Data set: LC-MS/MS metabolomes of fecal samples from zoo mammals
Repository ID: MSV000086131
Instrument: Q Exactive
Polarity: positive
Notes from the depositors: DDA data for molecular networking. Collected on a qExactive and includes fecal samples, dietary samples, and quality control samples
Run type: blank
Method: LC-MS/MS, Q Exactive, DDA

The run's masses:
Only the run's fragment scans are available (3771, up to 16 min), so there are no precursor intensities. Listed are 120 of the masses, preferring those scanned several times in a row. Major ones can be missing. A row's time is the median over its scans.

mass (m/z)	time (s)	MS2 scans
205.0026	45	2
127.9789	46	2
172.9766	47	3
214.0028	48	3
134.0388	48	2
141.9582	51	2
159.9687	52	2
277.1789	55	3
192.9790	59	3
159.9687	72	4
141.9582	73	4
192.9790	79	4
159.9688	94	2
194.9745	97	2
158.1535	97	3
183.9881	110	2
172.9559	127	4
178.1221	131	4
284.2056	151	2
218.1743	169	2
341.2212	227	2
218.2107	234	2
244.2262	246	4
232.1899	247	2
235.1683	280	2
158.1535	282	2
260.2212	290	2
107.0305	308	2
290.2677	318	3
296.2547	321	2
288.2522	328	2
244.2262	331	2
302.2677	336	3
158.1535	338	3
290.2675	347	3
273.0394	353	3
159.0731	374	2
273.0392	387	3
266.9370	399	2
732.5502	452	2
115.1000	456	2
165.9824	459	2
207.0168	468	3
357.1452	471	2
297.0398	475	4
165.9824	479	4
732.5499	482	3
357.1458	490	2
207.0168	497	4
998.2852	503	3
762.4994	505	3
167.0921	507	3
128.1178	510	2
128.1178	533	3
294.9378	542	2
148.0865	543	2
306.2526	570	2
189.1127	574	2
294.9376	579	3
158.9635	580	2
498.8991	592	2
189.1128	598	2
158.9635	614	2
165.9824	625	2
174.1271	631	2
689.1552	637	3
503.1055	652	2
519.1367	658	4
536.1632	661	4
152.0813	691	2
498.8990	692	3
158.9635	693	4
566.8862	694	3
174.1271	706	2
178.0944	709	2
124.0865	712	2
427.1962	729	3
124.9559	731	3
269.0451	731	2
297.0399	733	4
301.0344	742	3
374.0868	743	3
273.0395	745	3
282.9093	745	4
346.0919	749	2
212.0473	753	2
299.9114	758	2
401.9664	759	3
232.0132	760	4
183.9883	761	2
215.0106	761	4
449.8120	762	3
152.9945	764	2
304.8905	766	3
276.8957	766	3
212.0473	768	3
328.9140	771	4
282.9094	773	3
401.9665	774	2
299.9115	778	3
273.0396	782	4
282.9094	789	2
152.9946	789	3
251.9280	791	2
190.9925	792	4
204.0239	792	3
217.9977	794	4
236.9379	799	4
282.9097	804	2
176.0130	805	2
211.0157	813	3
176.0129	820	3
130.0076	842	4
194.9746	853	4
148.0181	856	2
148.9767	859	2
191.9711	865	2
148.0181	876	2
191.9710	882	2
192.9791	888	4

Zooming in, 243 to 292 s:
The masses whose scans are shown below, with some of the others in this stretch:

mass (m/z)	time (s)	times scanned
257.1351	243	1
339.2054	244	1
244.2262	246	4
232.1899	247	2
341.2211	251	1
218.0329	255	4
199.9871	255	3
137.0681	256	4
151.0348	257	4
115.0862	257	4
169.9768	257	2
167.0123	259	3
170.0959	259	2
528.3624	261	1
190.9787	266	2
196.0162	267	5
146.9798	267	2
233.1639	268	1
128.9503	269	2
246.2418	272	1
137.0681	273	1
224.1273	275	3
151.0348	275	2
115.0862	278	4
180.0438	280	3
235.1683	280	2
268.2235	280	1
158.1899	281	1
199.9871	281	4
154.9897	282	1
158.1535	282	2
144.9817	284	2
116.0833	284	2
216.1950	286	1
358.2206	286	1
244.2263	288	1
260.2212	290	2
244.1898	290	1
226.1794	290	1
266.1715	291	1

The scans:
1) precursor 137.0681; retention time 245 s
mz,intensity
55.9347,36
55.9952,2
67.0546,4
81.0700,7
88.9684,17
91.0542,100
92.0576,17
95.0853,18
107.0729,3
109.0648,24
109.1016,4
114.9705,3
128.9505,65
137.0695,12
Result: No annotation.

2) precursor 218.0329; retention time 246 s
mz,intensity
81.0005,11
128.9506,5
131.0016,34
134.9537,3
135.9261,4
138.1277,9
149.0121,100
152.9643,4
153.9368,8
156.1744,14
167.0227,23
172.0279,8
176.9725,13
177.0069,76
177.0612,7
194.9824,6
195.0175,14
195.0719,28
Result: Reads as metal adduct ion. A better scan would help confirm this. Estimated probability 0.82.

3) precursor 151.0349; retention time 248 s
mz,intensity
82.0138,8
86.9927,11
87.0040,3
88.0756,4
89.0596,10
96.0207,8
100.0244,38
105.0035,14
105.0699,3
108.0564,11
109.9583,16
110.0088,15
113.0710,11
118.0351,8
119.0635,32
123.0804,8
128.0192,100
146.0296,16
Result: Reads as magnesium adduct ion (MgC5H7N2O2+). A better scan would help confirm this. Estimated probability 0.77.

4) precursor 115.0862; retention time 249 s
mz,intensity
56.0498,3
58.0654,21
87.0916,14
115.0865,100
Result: Tentatively 1,3-Dimethyl-2-imidazolidinone, CN1CCN(C)C1=O (C5H10N2O, [M+H]+). Estimated probability 0.68.
Possible structures for C5H10N2O [M+H]+ (probability):
- 0.68 1,3-Dimethyl-2-imidazolidinone, CN1CCN(C)C1=O
- 0.07 1-methylpiperazin-2-one, CN1CCNCC1=O
- 0.25 something else
Fragment ions:
- 56.0498 C3H6N+ (C2H5NO lost)
- 58.0654 C3H8N+ (C2H3NO lost)
- 87.0916 C4H11N2+ (CO lost)
- 115.0865 precursor

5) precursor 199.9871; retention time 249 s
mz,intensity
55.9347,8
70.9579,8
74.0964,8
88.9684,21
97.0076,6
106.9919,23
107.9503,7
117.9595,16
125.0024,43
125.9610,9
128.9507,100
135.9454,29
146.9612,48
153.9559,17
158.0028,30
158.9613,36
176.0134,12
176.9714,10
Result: Reads as iron adduct ion (FeC5H8N2O3+). Estimated probability 0.95.

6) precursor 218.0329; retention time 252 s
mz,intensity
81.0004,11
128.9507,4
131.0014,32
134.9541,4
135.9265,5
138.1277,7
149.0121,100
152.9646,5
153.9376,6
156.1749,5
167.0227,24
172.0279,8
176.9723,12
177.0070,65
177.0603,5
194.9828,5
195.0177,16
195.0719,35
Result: Reads as metal adduct ion. A better scan would help confirm this. Estimated probability 0.82.

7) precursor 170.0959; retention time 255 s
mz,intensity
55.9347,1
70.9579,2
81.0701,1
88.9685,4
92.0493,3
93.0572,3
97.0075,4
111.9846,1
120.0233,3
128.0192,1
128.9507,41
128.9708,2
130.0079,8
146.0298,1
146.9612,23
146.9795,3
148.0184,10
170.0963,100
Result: Ion formula probably C12H12N+.

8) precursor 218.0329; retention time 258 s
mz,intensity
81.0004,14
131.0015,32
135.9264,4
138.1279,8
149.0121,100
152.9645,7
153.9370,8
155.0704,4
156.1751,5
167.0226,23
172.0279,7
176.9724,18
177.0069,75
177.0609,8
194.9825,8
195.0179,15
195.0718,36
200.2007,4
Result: Reads as metal adduct ion. A better scan would help confirm this. Estimated probability 0.82.

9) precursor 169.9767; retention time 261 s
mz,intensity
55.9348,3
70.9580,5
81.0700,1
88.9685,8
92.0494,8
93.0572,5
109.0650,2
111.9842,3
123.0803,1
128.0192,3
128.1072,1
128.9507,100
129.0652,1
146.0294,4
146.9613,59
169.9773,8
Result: Reads as inorganic or metal-containing ion. Estimated probability 0.80.

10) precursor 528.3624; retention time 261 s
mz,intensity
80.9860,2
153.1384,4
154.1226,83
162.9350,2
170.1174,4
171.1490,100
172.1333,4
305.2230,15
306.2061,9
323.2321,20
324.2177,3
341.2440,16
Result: Formula candidates: C27H50N3O7+, score 0.45. Small ions: 171.1490 C9H19N2O+, 154.1226 C9H16NO+.

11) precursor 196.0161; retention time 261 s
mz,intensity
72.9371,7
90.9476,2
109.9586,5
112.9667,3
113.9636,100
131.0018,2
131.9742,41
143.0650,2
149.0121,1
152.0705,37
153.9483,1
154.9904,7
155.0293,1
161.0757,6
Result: Reads as iron adduct ion (FeC6H10N3O+). Estimated probability 0.86.

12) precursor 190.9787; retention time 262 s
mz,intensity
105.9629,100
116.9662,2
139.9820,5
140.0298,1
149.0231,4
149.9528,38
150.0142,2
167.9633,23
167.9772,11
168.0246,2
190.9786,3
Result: Reads as inorganic or metal-containing ion. Estimated probability 0.80.

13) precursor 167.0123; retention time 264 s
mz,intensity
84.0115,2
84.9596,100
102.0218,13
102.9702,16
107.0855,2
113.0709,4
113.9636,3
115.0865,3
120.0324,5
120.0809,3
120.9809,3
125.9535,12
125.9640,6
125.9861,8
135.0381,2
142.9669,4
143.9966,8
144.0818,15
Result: Reads as calcium adduct ion (CaC5H7N2O2+). Estimated probability 0.60.

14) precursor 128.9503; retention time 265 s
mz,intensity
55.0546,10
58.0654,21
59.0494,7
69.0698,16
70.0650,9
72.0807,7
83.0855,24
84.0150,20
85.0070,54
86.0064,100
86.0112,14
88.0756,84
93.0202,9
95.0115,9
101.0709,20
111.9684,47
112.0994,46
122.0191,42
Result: Unknown.

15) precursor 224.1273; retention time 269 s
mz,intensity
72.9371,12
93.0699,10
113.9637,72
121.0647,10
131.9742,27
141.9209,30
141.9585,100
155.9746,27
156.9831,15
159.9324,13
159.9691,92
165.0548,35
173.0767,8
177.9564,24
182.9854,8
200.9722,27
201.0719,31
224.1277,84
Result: Composition C12H18NO3+; not identified further. A better scan would help confirm this. Much of the strong signal is not assigned to this ion.

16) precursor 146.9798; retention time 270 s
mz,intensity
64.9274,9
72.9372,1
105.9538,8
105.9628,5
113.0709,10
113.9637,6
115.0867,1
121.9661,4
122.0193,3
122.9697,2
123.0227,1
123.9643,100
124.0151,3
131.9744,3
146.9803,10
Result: Reads as inorganic or metal-containing ion. Estimated probability 0.80.

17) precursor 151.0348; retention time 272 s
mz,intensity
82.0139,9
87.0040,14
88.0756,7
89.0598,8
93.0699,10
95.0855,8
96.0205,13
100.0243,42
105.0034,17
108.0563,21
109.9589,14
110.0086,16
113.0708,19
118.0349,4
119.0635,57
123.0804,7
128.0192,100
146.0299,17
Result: Unknown.

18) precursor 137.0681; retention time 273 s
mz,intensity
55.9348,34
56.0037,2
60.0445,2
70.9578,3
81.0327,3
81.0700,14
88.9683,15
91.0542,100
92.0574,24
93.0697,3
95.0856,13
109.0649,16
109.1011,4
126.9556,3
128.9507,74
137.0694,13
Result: Composition C5H10N2NaO+; not identified further. Another ion of the same compound would help confirm this.

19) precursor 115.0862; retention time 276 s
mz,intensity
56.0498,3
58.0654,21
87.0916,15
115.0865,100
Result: Likely formula C5H10N2O ([M+H]+, ion C5H11N2O+). Estimated probability 0.90.
Possible structures for C5H10N2O [M+H]+ (probability):
- 0.34 1,3-Dimethyl-2-imidazolidinone, CN1CCN(C)C1=O
- 0.07 1-methylpiperazin-2-one, CN1CCNCC1=O
- 0.59 something else
Fragment ions:
- 56.0498 C3H6N+ (C2H5NO lost)
- 58.0654 C3H8N+ (C2H3NO lost)
- 87.0916 C4H11N2+ (CO lost)
- 115.0865 precursor

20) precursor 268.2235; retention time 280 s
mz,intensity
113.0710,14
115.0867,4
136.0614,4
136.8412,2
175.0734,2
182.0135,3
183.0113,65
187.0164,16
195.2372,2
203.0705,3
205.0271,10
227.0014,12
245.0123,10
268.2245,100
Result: Unknown.

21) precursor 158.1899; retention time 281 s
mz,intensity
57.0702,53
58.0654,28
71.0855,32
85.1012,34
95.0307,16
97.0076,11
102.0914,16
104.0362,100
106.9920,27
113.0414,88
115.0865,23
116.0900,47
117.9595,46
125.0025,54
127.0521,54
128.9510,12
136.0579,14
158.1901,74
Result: Likely formula C10H23N ([M+H]+, ion C10H24N+).

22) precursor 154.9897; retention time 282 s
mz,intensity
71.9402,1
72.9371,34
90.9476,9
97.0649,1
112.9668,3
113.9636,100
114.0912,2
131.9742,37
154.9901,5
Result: Reads as inorganic or metal-containing ion. Estimated probability 0.80.

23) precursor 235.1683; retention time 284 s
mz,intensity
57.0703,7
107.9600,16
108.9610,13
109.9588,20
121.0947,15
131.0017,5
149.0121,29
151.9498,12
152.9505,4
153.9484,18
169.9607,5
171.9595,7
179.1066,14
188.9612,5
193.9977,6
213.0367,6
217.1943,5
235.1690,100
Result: Ion formula probably C15H23O2+.

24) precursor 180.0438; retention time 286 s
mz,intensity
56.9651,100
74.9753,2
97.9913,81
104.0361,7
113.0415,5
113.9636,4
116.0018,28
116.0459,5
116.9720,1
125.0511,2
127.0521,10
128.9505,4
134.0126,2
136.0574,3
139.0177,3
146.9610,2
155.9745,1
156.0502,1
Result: Reads as calcium adduct ion (CaC6H10N3O+). Estimated probability 0.94.

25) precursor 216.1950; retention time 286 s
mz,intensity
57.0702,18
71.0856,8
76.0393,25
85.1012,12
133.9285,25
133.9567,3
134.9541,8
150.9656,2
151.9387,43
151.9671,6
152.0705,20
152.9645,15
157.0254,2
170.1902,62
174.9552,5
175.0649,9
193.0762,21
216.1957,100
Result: Likely formula C12H25NO2 ([M+H]+, ion C12H26NO2+).

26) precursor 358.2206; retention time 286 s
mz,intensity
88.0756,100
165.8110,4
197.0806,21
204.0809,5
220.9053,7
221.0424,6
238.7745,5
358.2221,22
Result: Formula candidates: C18H32NO6+, score 0.38. Small ions: 88.0756 C4H10NO+.

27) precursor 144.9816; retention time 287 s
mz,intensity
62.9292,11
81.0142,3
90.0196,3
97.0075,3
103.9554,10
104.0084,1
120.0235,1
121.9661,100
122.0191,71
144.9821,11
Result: Reads as inorganic or metal-containing ion. Estimated probability 0.80.

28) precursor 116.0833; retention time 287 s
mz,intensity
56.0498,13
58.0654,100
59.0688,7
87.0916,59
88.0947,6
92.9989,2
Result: Small ions: 58.0654 C3H8N+, 56.0498 C3H6N+.

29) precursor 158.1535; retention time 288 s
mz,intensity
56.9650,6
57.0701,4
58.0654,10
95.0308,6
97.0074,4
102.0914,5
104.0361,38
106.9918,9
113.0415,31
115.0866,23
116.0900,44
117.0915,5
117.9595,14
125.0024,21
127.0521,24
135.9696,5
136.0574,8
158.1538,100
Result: Ion formula probably C9H20NO+. Much of the strong signal is not assigned to this ion.

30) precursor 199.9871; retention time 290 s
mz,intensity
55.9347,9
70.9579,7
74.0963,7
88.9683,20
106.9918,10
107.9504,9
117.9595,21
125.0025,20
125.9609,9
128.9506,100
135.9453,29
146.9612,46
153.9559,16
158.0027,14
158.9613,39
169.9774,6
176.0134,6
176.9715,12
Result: Reads as inorganic or metal-containing ion. Estimated probability 0.80.

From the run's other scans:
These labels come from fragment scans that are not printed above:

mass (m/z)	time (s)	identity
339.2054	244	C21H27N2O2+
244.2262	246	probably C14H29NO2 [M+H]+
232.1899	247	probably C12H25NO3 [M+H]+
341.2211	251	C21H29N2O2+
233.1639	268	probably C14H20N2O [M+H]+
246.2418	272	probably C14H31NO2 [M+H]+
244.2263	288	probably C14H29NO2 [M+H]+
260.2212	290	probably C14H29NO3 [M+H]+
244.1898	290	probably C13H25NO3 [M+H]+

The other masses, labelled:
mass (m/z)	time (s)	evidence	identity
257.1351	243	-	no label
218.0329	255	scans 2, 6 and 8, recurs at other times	probably a metal adduct ion (perhaps background, or a peak's tail)
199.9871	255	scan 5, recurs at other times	probably an iron adduct ion (perhaps background, or a peak's tail)
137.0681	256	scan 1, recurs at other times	no label (perhaps background, or a peak's tail)
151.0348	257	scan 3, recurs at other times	probably a magnesium adduct ion (perhaps background, or a peak's tail)
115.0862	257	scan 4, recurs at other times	tentatively 1,3-Dimethyl-2-imidazolidinone, C5H10N2O [M+H]+ (perhaps background, or a peak's tail)
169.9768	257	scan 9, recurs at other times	probably an inorganic or metal-containing ion (perhaps background, or a peak's tail)
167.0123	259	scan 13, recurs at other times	probably a calcium adduct ion (perhaps background, or a peak's tail)
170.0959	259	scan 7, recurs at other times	tentatively C12H12N+ (perhaps background, or a peak's tail)
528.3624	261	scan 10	no label
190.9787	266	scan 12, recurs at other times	probably an inorganic or metal-containing ion (perhaps background, or a peak's tail)
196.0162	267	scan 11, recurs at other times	probably an iron adduct ion (perhaps background, or a peak's tail)
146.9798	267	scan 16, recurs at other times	probably an inorganic or metal-containing ion (perhaps background, or a peak's tail)
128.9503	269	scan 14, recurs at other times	no label (perhaps background, or a peak's tail)
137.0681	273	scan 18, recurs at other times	probably C5H10N2NaO+ (perhaps background, or a peak's tail)
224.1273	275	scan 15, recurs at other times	probably C12H18NO3+ (the spectrum may be mixed) (perhaps background, or a peak's tail)
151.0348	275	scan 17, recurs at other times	no label (perhaps background, or a peak's tail)
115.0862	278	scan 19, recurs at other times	probably C5H10N2O [M+H]+ (perhaps background, or a peak's tail)
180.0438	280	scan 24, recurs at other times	probably a calcium adduct ion (perhaps background, or a peak's tail)
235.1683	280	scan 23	tentatively C15H23O2+
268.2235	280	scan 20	no label
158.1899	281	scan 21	probably C10H23N [M+H]+
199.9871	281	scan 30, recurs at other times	probably an inorganic or metal-containing ion (perhaps background, or a peak's tail)
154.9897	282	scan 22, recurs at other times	probably an inorganic or metal-containing ion (perhaps background, or a peak's tail)
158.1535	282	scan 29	tentatively C9H20NO+ (the spectrum may be mixed)
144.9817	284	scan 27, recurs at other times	probably an inorganic or metal-containing ion (perhaps background, or a peak's tail)
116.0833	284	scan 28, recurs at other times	no label (perhaps background, or a peak's tail)
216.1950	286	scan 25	probably C12H25NO2 [M+H]+
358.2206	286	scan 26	no label
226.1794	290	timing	probably [M+H-H2O]+ of the molecule that gives 244.1898 (C13H25NO3)
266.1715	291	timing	probably [M+Na]+ of the molecule that gives 244.1898 (C13H25NO3)

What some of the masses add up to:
- At 290 s, 3 masses probably come from one molecule, C13H25NO3: 244.1898 [M+H]+, 266.1715 [M+Na]+ and 226.1794 [M+H-H2O]+.